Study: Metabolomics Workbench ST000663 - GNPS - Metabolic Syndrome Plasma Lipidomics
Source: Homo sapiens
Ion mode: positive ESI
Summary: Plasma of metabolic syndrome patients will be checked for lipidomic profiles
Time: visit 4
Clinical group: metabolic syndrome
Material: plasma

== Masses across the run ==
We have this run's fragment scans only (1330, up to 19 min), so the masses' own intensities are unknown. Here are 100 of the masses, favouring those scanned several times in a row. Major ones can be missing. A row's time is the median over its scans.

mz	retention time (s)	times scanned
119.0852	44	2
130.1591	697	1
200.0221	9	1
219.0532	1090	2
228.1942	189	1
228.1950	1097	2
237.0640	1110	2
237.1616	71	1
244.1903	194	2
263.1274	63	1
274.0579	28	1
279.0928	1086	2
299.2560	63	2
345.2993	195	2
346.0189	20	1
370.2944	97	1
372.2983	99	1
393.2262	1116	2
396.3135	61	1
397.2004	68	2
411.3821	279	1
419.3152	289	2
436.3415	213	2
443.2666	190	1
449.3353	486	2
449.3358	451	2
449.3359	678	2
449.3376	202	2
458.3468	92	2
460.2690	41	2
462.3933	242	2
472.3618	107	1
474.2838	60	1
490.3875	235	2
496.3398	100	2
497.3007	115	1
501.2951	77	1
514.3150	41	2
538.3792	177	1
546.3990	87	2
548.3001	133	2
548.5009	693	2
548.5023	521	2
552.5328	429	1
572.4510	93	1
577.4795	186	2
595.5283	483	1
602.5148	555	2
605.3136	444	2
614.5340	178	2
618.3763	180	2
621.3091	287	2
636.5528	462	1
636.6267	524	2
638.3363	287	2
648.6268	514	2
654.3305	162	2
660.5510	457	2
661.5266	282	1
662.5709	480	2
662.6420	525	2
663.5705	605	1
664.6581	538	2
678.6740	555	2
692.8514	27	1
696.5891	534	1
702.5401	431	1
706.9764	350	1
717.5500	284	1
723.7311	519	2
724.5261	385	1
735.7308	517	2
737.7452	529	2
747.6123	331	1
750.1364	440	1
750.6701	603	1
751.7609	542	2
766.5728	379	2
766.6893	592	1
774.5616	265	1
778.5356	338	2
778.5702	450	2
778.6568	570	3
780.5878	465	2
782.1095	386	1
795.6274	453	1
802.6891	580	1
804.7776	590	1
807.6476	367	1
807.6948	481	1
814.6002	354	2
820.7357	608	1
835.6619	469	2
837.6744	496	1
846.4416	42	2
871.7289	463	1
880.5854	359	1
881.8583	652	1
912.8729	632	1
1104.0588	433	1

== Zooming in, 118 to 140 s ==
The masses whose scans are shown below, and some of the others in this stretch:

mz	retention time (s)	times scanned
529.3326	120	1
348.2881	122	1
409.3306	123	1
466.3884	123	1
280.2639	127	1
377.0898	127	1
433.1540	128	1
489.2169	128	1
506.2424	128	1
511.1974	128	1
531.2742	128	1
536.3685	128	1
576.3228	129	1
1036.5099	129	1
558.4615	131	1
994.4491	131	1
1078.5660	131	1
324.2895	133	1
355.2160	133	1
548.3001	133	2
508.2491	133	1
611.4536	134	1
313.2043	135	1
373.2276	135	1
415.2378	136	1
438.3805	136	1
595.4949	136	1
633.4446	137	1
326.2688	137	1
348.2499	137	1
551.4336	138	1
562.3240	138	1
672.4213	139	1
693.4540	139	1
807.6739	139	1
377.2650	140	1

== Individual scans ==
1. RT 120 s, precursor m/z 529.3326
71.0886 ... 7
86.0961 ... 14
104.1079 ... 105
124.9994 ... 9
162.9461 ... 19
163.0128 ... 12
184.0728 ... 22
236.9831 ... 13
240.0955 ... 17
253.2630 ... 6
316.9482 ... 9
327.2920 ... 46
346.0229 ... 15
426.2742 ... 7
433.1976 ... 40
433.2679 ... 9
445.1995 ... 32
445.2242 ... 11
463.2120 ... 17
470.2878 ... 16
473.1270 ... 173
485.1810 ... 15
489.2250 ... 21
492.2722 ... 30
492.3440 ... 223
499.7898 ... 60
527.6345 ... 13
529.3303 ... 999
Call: Small ions: 104.1079 C5H14NO+, 86.0961 C5H12N+. Commonly read as 104.1079 (choline), though other structures fit.

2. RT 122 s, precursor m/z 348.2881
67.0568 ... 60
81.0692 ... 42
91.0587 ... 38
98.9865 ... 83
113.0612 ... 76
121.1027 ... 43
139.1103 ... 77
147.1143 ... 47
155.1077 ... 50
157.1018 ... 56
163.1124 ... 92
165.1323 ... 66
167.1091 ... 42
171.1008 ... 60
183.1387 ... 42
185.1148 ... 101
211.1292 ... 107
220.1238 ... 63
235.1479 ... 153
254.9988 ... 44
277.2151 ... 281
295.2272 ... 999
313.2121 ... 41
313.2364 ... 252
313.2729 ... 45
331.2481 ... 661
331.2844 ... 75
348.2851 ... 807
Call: Small ions: 163.1124 C11H15O+, 155.1077 C9H15O2+.

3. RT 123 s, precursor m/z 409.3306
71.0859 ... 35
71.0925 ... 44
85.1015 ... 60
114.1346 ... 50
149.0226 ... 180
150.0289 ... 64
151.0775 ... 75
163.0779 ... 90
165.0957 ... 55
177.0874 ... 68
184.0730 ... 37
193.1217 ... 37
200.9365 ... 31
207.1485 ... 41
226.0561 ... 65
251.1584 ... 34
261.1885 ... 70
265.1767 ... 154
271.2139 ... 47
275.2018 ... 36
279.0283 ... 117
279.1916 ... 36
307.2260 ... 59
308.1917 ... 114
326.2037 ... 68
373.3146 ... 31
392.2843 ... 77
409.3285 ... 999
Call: Best ion formula, uncertain: C25H45O4+. This scan alone may not settle the call.

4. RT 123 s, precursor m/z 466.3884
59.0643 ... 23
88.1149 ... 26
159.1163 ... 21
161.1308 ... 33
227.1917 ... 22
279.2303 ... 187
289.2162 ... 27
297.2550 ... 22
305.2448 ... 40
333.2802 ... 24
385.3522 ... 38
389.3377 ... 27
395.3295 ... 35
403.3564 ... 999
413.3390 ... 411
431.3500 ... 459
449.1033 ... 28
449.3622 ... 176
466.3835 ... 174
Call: Ion formula C28H52NO4+; adduct and structure open.
Peaks:
- m/z 279.2303 C18H31O2+
- m/z 403.3564 C27H47O2+
- m/z 413.3390 C28H45O2+
- m/z 431.3500 C28H47O3+
- m/z 449.3622 C28H49O4+

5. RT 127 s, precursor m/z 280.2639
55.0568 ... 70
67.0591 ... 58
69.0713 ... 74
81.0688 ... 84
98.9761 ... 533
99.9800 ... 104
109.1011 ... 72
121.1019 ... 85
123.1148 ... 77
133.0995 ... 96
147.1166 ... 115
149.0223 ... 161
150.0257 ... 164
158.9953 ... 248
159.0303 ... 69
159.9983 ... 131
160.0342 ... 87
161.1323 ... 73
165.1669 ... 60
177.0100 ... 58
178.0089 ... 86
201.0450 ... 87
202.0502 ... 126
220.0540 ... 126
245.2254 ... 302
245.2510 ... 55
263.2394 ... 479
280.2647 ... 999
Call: Best ion formula, uncertain: C18H34NO+.

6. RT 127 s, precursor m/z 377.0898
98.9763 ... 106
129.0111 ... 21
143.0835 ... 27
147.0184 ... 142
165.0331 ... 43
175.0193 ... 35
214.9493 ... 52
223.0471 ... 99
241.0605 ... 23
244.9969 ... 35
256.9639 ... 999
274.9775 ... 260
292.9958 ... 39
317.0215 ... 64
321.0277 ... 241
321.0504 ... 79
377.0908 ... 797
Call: Likely iron adduct ion: FeC17H23NO5+.

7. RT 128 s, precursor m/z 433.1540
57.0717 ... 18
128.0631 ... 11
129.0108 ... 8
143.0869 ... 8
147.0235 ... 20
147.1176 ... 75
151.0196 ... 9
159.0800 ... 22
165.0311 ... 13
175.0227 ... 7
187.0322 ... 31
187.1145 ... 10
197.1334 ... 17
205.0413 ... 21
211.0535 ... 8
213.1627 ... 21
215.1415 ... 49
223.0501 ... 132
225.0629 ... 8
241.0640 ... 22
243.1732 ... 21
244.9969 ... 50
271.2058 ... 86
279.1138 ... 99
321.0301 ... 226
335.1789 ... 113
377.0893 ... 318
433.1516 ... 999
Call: Precursor loses H3PO4 to 335.1789. Small ions: 147.1176 C11H15+.

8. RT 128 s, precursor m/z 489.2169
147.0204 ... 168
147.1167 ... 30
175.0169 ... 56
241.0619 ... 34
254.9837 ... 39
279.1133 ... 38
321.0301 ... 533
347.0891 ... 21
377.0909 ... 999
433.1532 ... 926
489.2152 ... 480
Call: Best ion formula, uncertain: C23H39O7P2+. This ion alone may not settle the call.
Peaks:
- m/z 147.0204 C5H8O3P+
- m/z 321.0301 C11H15O7P2+
- m/z 377.0909 C15H23O7P2+
- m/z 433.1532 C19H31O7P2+
- m/z 489.2152 C23H39O7P2+ (precursor)

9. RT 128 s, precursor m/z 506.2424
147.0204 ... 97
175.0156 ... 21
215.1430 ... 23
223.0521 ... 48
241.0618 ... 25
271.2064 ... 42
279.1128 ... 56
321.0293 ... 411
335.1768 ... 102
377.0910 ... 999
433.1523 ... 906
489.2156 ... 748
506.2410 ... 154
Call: Ion C23H42NO7P2+, likely [M+NH4]+ of C23H38O7P2; structure open.
Peaks:
- m/z 147.0204 C5H8O3P+
- m/z 223.0521 C11H12O3P+
- m/z 271.2064 C19H27O+
- m/z 321.0293 C11H15O7P2+
- m/z 377.0910 C15H23O7P2+
- m/z 433.1523 C19H31O7P2+
- m/z 489.2156 C23H39O7P2+
- m/z 506.2410 C23H42NO7P2+ (precursor)
Chance of each structure for C23H38O7P2 [M+NH4]+:
- CC(C)(C)c1cc(C(C)(C)C)c(OP2OCC3(CO2)COP(=O)(O)OC3)c(C(C)(C)C)c1 (in silico) 18%
- other 82%

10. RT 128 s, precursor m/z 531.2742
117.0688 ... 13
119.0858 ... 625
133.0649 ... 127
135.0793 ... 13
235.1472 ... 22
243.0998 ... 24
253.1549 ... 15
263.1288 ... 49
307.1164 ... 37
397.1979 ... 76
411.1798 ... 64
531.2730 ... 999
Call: Best ion formula, uncertain: C33H39O6+. This ion alone may not settle the call.
Peaks:
- m/z 119.0858 C9H11+
- m/z 133.0649 C9H9O+
- m/z 263.1288 C15H19O4+
- m/z 307.1164 C16H19O6+
- m/z 397.1979 C31H25+
- m/z 411.1798 C24H27O6+
- m/z 531.2730 C33H39O6+ (precursor)

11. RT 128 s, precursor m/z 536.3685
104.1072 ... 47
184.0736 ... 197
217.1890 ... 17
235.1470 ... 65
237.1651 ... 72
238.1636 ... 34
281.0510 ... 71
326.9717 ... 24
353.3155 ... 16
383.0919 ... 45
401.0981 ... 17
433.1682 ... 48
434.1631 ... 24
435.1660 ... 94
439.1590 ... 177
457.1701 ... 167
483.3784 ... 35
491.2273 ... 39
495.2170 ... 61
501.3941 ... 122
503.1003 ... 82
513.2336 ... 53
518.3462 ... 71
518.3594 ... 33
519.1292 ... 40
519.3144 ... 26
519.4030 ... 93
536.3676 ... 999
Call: lysophosphatidylcholine; LPC 19:1; C27H54NO7P; [M+H]+. Double-bond position and branching are not determined.
Peaks:
- m/z 104.1072 C5H14NO+
- m/z 184.0736 C5H15NO4P+
- m/z 237.1651 C18H21+
- m/z 518.3594 C27H53NO6P+
- m/z 536.3676 C27H55NO7P+ (precursor)

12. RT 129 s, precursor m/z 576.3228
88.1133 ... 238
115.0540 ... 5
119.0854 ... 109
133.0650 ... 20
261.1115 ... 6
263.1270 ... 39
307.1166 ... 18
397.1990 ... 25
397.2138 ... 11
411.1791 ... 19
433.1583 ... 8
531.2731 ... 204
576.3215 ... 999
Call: Small ions: 119.0854 C9H11+, 88.1133 C5H14N+.

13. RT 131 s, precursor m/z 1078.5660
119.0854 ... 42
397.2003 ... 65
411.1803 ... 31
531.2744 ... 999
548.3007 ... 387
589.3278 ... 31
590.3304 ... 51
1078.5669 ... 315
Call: Best ion formula, uncertain: C66H80NO12+. This ion alone may not settle the call. Some main peaks are unassigned, so the spectrum may be mixed.

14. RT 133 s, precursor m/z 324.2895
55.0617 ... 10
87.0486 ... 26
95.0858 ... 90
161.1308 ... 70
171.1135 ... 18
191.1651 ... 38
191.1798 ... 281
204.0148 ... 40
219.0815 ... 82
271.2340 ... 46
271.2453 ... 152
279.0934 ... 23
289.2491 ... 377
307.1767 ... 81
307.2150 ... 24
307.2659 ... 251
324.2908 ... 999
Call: Ion formula C20H38NO2+; adduct and structure open.

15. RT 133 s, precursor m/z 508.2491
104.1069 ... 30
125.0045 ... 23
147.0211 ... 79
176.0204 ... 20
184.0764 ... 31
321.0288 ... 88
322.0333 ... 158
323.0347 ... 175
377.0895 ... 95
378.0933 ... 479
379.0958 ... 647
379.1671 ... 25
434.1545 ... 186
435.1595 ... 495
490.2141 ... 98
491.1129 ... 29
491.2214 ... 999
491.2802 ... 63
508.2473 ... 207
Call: Best ion formula, uncertain: C23H42NO7P2+. The selected precursor is its M+2 isotope peak.

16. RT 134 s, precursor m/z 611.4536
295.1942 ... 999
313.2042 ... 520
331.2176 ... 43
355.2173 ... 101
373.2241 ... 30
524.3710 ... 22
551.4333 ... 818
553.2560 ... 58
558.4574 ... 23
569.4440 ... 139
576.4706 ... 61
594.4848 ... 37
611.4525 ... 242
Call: Precursor loses C2H2O to 569.4440, C2H4O2 to 551.4333.

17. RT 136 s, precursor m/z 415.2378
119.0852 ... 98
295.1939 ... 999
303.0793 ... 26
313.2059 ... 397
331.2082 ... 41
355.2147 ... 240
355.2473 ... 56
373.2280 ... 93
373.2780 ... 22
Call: Tentative formulas, best first: C27H31N2O2+, score 0.15. Small ions: 119.0852 C9H11+.

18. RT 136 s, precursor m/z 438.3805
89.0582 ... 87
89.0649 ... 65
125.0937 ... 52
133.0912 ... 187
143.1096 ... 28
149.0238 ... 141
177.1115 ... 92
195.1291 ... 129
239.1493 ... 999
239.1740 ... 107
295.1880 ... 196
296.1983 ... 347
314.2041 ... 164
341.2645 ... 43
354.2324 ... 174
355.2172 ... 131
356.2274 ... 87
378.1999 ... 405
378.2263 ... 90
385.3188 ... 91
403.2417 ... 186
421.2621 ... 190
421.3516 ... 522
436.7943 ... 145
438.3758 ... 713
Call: Best ion formula, uncertain: C23H52NO6+. This scan alone may not settle the call.

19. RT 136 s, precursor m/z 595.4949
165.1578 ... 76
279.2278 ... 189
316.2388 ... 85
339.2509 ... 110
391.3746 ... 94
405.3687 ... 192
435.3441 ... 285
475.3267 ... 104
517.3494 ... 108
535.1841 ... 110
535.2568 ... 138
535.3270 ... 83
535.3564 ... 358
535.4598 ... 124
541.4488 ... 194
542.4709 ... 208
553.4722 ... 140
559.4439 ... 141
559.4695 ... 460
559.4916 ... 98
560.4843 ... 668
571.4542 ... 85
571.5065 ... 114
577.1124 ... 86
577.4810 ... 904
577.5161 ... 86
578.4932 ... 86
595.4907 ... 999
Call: Best ion formula, uncertain: C36H67O6+. This scan alone may not settle the call.
Peaks:
- m/z 339.2509 C20H35O4+
- m/z 541.4488 C32H61O6+
- m/z 542.4709 C36H62O3+•
- m/z 559.4695 C36H63O4+
- m/z 560.4843 C36H64O4+•
- m/z 577.4810 C36H65O5+
- m/z 595.4907 C36H67O6+ (precursor)

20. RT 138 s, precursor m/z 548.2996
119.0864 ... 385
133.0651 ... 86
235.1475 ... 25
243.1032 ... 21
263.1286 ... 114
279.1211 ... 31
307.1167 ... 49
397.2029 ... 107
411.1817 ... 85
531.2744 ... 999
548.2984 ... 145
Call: Ion C33H42NO6+, likely [M+NH4]+ of C33H38O6; structure open.
Peaks:
- m/z 119.0864 C9H11+
- m/z 133.0651 C9H9O+
- m/z 263.1286 C15H19O4+
- m/z 307.1167 C16H19O6+
- m/z 397.2029 C24H29O5+
- m/z 411.1817 C24H27O6+
- m/z 531.2744 C33H39O6+
- m/z 548.2984 C33H42NO6+ (precursor)

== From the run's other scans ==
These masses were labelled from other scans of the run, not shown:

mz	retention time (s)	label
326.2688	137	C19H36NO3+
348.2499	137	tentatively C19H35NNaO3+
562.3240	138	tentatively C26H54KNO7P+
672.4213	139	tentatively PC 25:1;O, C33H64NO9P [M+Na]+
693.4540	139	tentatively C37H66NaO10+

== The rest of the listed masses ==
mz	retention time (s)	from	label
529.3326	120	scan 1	unassigned
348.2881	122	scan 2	unassigned
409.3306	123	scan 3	tentatively C25H45O4+
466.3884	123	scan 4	C28H52NO4+
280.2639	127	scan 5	tentatively C18H34NO+
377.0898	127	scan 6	probably an iron adduct ion
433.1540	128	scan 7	unassigned
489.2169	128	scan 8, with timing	probably [M+H]+ of the molecule that gives 506.2424 (C23H38O7P2)
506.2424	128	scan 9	probably C23H38O7P2 [M+NH4]+
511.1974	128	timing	probably [M+Na]+ of the molecule that gives 506.2424 (C23H38O7P2)
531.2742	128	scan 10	tentatively C33H39O6+
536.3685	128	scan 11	LPC 19:1, C27H54NO7P [M+H]+
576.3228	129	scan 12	unassigned
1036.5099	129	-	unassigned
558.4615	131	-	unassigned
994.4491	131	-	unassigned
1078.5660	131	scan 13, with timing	probably [2M+NH4]+ of the molecule that gives 548.3001 (C33H38O6)
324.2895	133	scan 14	probably C20H38NO2+
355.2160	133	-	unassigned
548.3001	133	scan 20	probably C33H38O6 [M+NH4]+
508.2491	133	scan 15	perhaps an isotope peak of C23H42NO7P2+
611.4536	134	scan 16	unassigned
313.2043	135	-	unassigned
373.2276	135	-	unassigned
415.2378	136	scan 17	unassigned
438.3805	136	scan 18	tentatively C23H52NO6+
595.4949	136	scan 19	tentatively C36H67O6+
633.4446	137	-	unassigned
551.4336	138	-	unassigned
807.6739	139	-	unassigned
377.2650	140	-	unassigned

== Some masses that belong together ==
- At 128 s, 3 masses probably come from one molecule, C23H38O7P2: 506.2424 [M+NH4]+, 489.2169 [M+H]+ and 511.1974 [M+Na]+.
- At 133 s, 2 masses probably come from one molecule, C33H38O6: 548.3001 [M+NH4]+ and 1078.5660 [2M+NH4]+.